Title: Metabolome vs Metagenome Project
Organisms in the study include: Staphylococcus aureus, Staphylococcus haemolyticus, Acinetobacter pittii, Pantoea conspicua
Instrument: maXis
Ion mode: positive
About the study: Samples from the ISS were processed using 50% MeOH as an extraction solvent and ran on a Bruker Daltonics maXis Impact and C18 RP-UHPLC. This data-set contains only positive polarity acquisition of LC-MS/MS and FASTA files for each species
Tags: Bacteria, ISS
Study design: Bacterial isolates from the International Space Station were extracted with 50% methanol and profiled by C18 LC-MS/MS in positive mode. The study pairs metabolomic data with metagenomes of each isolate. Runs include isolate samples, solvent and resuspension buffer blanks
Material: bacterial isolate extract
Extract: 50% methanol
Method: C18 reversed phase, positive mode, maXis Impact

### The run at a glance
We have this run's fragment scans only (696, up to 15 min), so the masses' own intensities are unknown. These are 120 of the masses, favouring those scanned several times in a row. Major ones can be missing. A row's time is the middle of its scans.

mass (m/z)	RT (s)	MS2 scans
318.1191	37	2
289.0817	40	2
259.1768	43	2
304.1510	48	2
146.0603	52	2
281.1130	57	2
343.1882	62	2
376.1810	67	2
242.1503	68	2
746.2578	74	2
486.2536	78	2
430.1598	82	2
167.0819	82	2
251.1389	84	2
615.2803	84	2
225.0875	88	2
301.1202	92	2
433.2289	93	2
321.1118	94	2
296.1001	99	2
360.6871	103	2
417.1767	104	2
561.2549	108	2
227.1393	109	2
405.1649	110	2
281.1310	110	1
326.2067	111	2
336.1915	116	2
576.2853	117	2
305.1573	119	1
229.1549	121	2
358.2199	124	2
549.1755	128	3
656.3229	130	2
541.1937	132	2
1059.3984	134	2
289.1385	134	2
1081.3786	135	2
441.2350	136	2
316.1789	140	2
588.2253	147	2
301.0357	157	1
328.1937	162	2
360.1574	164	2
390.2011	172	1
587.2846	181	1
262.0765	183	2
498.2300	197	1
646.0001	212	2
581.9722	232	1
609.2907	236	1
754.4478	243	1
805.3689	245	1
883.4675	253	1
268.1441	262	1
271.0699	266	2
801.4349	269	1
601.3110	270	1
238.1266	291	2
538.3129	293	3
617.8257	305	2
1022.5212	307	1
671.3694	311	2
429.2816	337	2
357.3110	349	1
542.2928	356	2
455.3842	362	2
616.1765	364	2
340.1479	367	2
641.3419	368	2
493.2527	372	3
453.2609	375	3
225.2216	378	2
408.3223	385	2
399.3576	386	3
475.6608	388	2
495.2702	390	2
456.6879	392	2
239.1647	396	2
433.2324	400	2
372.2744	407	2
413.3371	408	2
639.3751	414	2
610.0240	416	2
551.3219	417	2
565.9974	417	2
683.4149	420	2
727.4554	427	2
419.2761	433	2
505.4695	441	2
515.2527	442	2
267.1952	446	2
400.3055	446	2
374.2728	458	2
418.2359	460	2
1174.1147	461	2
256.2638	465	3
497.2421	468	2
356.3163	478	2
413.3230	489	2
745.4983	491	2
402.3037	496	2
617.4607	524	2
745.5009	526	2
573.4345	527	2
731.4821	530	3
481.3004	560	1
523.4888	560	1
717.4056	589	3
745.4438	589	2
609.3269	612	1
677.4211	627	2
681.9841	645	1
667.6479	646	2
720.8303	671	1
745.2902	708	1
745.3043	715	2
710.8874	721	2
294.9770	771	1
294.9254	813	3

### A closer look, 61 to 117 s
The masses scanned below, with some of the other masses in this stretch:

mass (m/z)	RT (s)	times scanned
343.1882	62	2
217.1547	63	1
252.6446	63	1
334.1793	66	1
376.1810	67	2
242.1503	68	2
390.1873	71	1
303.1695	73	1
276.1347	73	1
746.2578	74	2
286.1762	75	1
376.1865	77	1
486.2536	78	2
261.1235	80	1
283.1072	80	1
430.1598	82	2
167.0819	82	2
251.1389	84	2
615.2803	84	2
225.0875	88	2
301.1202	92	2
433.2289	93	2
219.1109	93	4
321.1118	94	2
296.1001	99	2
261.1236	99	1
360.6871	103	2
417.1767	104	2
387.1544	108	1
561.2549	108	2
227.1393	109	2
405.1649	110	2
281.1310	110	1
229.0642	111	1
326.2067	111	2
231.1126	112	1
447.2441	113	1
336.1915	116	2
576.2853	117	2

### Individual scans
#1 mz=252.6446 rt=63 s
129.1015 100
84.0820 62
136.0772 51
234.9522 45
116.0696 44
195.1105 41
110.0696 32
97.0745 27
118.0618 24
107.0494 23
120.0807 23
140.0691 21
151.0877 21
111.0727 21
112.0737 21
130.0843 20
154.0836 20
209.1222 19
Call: No confident match or formula.

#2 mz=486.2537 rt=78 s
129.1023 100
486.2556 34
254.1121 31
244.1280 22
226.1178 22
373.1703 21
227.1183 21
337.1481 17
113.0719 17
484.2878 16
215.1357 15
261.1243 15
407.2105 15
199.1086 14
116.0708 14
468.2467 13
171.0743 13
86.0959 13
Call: Low-mass fragments fit 129.1023 C6H13N2O+, 116.0708 C5H10NO2+, 86.0959 C5H12N+.

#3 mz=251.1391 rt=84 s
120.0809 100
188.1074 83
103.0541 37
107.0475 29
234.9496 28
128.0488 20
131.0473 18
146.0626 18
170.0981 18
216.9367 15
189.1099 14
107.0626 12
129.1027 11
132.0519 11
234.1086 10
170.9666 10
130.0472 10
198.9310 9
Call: Ion formula C13H19N2O3+; adduct and structure open. This scan alone may not settle the call. Estimated probability 0.95.
Fragment ions:
  188.1074 = C12H14NO+ (loss of CH5NO2)
  129.1027 = C6H13N2O+ (loss of C7H6O2)
  128.0488 = C9H6N+
  120.0809 = C8H10N+ (loss of C5H9NO3)
  103.0541 = C8H7+ (loss of C5H12N2O3)

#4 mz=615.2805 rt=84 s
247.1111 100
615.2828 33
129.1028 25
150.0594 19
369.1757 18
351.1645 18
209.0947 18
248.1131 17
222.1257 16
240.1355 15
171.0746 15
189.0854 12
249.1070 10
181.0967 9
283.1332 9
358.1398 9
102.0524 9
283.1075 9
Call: C26H43N6O9S+; most likely C26H42N6O9S as [M+H]+. No structure assigned. Estimated probability 0.88. Likely class: Polypeptides. This scan alone may not settle the call.
Candidates for C26H42N6O9S [M+H]+, with the chance of each:
  CSCCC(NC(=O)C1CCCN1C(=O)C(CCC(=O)O)NC(=O)C(CCCCN)NC(=O)C1CCC(=O)N1)C(=O)O (in silico): 0.17
  not listed: 0.83
Fragment ions:
  615.2828 = C26H43N6O9S+ (precursor)
  369.1757 = C16H25N4O6+
  249.1070 = C9H17N2O6+
  181.0967 = C9H13N2O2+
  171.0746 = C5H9N5O2+•
  129.1028 = C6H13N2O+

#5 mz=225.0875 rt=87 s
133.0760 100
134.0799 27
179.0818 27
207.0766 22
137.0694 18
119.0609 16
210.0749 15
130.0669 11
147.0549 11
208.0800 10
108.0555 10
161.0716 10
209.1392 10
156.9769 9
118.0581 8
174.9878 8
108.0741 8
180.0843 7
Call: C10H13N2O4+; most likely C10H12N2O4 as [M+H]+. No structure assigned. Estimated probability 0.83.
Candidates for C10H12N2O4 [M+H]+, with the chance of each:
  3-[5-(2-carboxyethyl)pyrazin-2-yl]propanoic acid, O=C(O)CCc1cnc(CCC(=O)O)cn1: 0.31
  2-[4-(carboxymethylamino)anilino]acetic acid, O=C(O)CNc1ccc(NCC(=O)O)cc1: 0.03
  not listed: 0.66
Fragment ions:
  207.0766 = C10H11N2O3+ (loss of H2O)
  179.0818 = C9H11N2O2+ (loss of CH2O2)
  161.0716 = C9H9N2O+ (loss of CH2O2 + H2O)
  147.0549 = C8H7N2O+ (loss of C2H6O3)
  133.0760 = C8H9N2+ (loss of C2H4O4)
  119.0609 = C7H7N2+ (loss of C3H6O4)

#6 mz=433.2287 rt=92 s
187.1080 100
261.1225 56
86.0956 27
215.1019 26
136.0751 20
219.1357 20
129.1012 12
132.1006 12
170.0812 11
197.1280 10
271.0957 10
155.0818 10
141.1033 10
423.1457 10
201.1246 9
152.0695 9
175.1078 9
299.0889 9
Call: Low-mass fragments fit 86.0956 C5H12N+.

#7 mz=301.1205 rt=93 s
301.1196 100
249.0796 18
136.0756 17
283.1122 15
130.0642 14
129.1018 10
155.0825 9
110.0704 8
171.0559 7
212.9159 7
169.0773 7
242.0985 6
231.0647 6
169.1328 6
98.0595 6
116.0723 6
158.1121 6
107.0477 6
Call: Neutral losses: C5H8O4 to 169.0773. Low-mass fragments fit 130.0642 C9H8N+, 110.0704 C5H8N3+.

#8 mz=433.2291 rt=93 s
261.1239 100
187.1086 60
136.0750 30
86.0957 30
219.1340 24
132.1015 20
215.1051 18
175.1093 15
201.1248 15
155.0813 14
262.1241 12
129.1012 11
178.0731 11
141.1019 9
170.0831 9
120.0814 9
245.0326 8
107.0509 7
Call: Low-mass fragments fit 120.0814 C8H10N+, 86.0957 C5H12N+.

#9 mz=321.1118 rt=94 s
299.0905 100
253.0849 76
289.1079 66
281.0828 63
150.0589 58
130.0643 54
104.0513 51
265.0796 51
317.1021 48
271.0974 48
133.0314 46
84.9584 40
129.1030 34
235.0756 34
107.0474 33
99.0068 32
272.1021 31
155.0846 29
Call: Ion formula probably C12H21N2O6S+. This scan alone may not settle the call.

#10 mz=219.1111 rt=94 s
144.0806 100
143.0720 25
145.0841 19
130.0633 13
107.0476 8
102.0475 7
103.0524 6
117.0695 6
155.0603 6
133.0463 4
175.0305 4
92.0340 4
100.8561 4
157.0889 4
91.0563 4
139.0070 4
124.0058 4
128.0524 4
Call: Low-mass fragments fit 144.0806 C10H10N+, 117.0695 C9H9+.

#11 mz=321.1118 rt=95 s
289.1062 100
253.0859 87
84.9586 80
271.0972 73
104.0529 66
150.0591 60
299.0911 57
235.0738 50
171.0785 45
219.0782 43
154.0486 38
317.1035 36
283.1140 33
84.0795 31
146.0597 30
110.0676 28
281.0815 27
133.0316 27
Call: Ion formula C12H21N2O6S+; adduct and structure open. This scan alone may not settle the call.

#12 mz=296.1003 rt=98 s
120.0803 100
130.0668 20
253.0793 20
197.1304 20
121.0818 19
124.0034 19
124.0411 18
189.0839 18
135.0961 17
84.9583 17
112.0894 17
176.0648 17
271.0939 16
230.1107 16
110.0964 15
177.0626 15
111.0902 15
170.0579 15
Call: Ion formula probably C14H15N3NaO3+. This ion alone may not settle the call.

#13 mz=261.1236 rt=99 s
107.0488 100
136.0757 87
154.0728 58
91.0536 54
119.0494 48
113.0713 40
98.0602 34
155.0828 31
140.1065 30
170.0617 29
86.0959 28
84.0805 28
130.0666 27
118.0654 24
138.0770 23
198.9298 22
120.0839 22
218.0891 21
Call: Tentatively cyclo(tyrosyl-prolyl), O=C1NC(Cc2ccc(O)cc2)C(=O)N2CCCC12 or a related isomer (C14H16N2O3, [M+H]+). Estimated probability 0.58.
Fragment ions:
  154.0728 = C7H10N2O2+•
  140.1065 = C8H14NO+ (loss of C6H3NO2)
  136.0757 = C8H10NO+ (loss of C6H7NO2)
  119.0494 = C8H7O+ (loss of C6H10N2O2)
  118.0654 = C8H8N+ (loss of C6H9NO3)
  113.0713 = C5H9N2O+ (loss of C9H8O2)
  107.0488 = C7H7O+ (loss of C7H10N2O2)
  98.0602 = C5H8NO+ (loss of C9H9NO2)
  91.0536 = C7H7+ (loss of C7H10N2O3)
  86.0959 = C5H12N+ (loss of C9H5NO3)
  84.0805 = C5H10N+ (loss of C9H7NO3)

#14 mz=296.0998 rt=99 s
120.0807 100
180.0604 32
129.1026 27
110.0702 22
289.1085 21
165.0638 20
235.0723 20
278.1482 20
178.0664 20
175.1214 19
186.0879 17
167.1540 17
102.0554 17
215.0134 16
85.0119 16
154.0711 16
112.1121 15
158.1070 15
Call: Ion formula probably C14H15N3NaO3+. This ion alone may not settle the call.

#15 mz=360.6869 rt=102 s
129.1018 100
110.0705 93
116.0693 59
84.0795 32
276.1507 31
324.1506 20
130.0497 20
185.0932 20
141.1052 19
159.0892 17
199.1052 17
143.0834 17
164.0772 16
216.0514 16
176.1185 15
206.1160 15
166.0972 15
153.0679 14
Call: Low-mass fragments fit 130.0497 C5H8NO3+, 110.0705 C5H8N3+.

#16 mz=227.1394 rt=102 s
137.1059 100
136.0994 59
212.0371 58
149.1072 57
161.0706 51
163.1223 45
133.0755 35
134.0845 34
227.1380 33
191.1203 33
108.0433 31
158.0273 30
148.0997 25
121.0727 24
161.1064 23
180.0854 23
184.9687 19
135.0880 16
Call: C11H19N2O3+; most likely C11H18N2O3 as [M+H]+. No structure assigned. Estimated probability 0.88.
Fragment ions:
  227.1380 = C11H19N2O3+ (precursor)
  163.1223 = C10H15N2+ (loss of CH2O2 + H2O)
  161.1064 = C10H13N2+
  161.0706 = C9H9N2O+
  149.1072 = C9H13N2+ (loss of C2H6O3)
  148.0997 = C9H12N2+•
  136.0994 = C8H12N2+•
  134.0845 = C8H10N2+•
  133.0755 = C8H9N2+
  108.0433 = C6H6NO+ (loss of C5H13NO2)

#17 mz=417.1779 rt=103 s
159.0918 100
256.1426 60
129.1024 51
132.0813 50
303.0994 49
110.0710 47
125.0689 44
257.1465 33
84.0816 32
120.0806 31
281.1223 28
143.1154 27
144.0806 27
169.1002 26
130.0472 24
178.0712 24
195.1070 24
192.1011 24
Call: Low-mass fragments fit 169.1002 C13H13+, 144.0806 C10H10N+, 132.0813 C9H10N+, 129.1024 C6H13N2O+, 120.0806 C8H10N+, 84.0816 C5H10N+.

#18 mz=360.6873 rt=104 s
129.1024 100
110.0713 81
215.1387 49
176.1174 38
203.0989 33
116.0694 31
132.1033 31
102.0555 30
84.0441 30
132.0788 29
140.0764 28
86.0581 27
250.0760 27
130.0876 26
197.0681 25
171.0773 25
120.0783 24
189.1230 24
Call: Low-mass fragments fit 129.1024 C6H13N2O+, 102.0555 C4H8NO2+, 84.0441 C4H6NO+.

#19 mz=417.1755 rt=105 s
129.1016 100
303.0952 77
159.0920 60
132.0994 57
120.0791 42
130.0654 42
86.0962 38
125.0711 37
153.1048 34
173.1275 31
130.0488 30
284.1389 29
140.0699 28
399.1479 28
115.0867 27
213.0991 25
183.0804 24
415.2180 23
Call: Low-mass fragments fit 130.0654 C9H8N+, 125.0711 C6H9N2O+, 115.0867 C5H11N2O+, 86.0962 C5H12N+.

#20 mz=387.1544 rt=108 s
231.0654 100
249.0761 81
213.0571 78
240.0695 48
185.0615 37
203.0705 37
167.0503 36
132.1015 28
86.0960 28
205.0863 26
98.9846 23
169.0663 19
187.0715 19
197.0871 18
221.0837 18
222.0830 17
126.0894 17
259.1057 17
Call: Low-mass fragments fit 86.0960 C5H12N+.

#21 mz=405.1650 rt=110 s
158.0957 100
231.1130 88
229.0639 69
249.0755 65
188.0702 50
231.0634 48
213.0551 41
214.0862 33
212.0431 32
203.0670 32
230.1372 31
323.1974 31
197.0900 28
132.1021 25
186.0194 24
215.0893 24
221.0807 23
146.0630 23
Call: Low-mass fragments fit 158.0957 C11H12N+, 132.1021 C6H14NO2+.

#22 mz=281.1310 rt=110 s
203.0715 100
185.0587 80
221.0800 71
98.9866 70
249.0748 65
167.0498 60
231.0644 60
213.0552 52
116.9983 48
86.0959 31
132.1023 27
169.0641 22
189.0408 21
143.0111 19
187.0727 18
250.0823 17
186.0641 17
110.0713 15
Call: Low-mass fragments fit 86.0959 C5H12N+.

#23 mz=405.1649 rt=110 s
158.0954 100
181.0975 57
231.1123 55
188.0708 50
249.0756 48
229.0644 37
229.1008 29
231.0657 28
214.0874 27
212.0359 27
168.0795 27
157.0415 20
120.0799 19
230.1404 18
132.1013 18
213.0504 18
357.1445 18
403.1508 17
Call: Low-mass fragments fit 158.0954 C11H12N+, 120.0799 C8H10N+.

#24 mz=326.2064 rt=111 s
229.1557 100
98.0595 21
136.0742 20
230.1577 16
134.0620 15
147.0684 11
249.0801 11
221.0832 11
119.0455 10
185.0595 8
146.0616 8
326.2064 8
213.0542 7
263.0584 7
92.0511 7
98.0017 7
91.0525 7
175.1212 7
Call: C16H28N3O4+; most likely C16H27N3O4 as [M+H]+. No structure assigned. This scan alone may not settle the call. Estimated probability 0.83.
Candidates for C16H27N3O4 [M+H]+, with the chance of each:
  Pro-Pro-Ile, CCC(C)C(NC(=O)C1CCCN1C(=O)C1CCCN1)C(=O)O: 0.15
  Pro-Pro-Leu, CC(C)CC(NC(=O)C1CCCN1C(=O)C1CCCN1)C(=O)O: 0.14
  CC(C)C(NC(=O)C1CCN(C(=O)C2CCCN2)CC1)C(=O)O: 0.06
  not listed: 0.65
Fragment ions:
  326.2064 = C16H28N3O4+ (precursor)
  229.1557 = C11H21N2O3+ (loss of C5H7NO)
  147.0684 = C9H9NO+•
  119.0455 = C3H7N2O3+
  98.0595 = C5H8NO+

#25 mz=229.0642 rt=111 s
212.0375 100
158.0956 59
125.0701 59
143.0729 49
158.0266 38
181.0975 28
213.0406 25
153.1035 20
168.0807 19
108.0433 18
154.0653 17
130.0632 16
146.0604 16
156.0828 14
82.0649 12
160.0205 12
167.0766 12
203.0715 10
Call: C9H13N2O3S+; most likely C9H12N2O3S as [M+H]+. No structure assigned. Estimated probability 0.77.
Fragment ions:
  212.0375 = C9H10NO3S+ (loss of NH3)
  181.0975 = C9H13N2O2+ (loss of OS)
  158.0266 = C6H8NO2S+ (loss of C3H5NO)
  146.0604 = C9H8NO+
  125.0701 = C6H9N2O+ (loss of C3H4O2S)
  108.0433 = C6H6NO+ (loss of C3H7NO2S)
  82.0649 = C5H8N+ (loss of C4H5NO3S)

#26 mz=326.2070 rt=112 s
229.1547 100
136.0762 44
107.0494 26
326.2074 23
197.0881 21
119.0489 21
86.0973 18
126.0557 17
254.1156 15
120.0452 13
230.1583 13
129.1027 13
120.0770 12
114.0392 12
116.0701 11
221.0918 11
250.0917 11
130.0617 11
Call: Ion formula probably C16H28N3O4+. Estimated probability 0.53.
Candidates for C16H27N3O4 [M+H]+, with the chance of each:
  CC(C)C(NC(=O)C1CCN(C(=O)C2CCCN2)CC1)C(=O)O: 0.19
  Pro-Leu-Pro, CC(C)CC(NC(=O)C1CCCN1)C(=O)N1CCCC1C(=O)O: 0.04
  not listed: 0.77
Fragment ions:
  326.2074 = C16H28N3O4+ (precursor)
  229.1547 = C11H21N2O3+ (loss of C5H7NO)
  136.0762 = C8H10NO+ (loss of C8H18N2O3)
  130.0617 = C4H8N3O2+ (loss of C12H20O2)
  129.1027 = C6H13N2O+ (loss of C10H15NO3)
  126.0557 = C6H8NO2+
  120.0770 = C3H10N3O2+
  120.0452 = C7H6NO+
  119.0489 = C8H7O+
  116.0701 = C5H10NO2+
  107.0494 = C7H7O+
  86.0973 = C5H12N+

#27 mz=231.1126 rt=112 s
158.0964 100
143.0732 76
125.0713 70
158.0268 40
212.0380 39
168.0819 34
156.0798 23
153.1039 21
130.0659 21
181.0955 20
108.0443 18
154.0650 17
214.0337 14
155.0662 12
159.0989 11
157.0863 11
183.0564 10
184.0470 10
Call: Likely Tetrahydroharman-3-carboxylic acid, CC1NC(C(=O)O)Cc2c1[nH]c1ccccc21 or a close isomer (C13H14N2O2, [M+H]+). Estimated probability 0.75.
Candidates for C13H14N2O2 [M+H]+, with the chance of each:
  Tetrahydroharman-3-carboxylic acid, CC1NC(C(=O)O)Cc2c1[nH]c1ccccc21: 0.44
  CC1c2c([nH]c3ccccc23)CNC1C(=O)O: 0.04
  CC1NCC(C(=O)O)c2c1[nH]c1ccccc21: 0.04
  not listed: 0.48
Fragment ions:
  158.0964 = C11H12N+ (loss of C2H3NO2)
  156.0798 = C11H10N+ (loss of C2H5NO2)
  154.0650 = C11H8N+ (loss of C2H7NO2)
  143.0732 = C10H9N+•
  130.0659 = C9H8N+ (loss of C4H7NO2)
  125.0713 = C6H9N2O+ (loss of C7H6O)
  108.0443 = C6H6NO+ (loss of C7H9NO)

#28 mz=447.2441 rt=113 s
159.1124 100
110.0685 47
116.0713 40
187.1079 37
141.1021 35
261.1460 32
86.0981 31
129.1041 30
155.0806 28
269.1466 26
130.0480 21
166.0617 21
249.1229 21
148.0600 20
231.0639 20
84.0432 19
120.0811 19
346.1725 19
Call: Low-mass fragments fit 120.0811 C8H10N+, 116.0713 C5H10NO2+.

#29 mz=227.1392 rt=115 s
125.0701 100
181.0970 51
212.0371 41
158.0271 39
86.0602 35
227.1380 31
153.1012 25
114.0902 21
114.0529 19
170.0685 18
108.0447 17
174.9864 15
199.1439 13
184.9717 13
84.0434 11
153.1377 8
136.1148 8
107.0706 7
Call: C11H19N2O3+; most likely C11H18N2O3 as [M+H]+. No structure assigned. Estimated probability 0.95.
Fragment ions:
  227.1380 = C11H19N2O3+ (precursor)
  199.1439 = C10H19N2O2+ (loss of CO)
  181.0970 = C9H13N2O2+ (loss of C2H6O)
  170.0685 = C7H10N2O3+•
  153.1377 = C9H17N2+ (loss of C2H2O3)
  153.1012 = C8H13N2O+ (loss of C3H6O2)
  125.0701 = C6H9N2O+ (loss of C5H10O2)
  108.0447 = C6H6NO+ (loss of C5H13NO2)
  107.0706 = C4H11O3+ (loss of C7H8N2)
  86.0602 = C4H8NO+ (loss of C7H11NO2)
  84.0434 = C4H6NO+ (loss of C7H13NO2)

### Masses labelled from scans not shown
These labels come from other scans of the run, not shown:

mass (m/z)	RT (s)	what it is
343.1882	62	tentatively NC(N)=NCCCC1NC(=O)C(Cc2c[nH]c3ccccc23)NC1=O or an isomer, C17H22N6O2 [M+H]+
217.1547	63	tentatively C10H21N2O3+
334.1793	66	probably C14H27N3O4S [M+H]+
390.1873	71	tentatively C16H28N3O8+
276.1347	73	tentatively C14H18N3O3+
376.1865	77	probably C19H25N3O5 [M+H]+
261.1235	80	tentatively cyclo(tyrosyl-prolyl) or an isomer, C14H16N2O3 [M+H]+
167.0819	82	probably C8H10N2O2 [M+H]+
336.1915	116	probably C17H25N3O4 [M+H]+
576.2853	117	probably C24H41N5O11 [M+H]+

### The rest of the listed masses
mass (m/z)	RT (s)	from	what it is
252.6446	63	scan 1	no label
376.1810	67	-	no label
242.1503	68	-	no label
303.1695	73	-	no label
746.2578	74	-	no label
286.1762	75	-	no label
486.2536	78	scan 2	no label
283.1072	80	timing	probably [M+Na]+ of the molecule that gives 261.1235 (tentatively cyclo(tyrosyl-prolyl) or an isomer)
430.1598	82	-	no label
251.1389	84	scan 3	probably C13H19N2O3+
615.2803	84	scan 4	probably C26H42N6O9S [M+H]+
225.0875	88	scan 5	probably C10H12N2O4 [M+H]+
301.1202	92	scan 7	no label
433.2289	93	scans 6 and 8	no label
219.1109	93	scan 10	no label
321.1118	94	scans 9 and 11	tentatively C12H21N2O6S+
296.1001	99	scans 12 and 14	tentatively C14H15N3NaO3+
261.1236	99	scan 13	tentatively cyclo(tyrosyl-prolyl) or an isomer, C14H16N2O3 [M+H]+
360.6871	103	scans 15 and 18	no label
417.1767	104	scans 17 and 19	no label
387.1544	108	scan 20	no label
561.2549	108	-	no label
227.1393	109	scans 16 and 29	probably C11H18N2O3 [M+H]+
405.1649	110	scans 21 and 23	no label
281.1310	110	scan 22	no label
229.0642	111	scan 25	probably C9H12N2O3S [M+H]+
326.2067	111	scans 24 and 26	probably C16H27N3O4 [M+H]+
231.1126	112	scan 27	likely Tetrahydroharman-3-carboxylic acid or an isomer, C13H14N2O2 [M+H]+
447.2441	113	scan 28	no label

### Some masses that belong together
- At 80 s, 2 masses probably come from one molecule, tentatively cyclo(tyrosyl-prolyl) or an isomer (C14H16N2O3): 261.1235 [M+H]+ and 283.1072 [M+Na]+.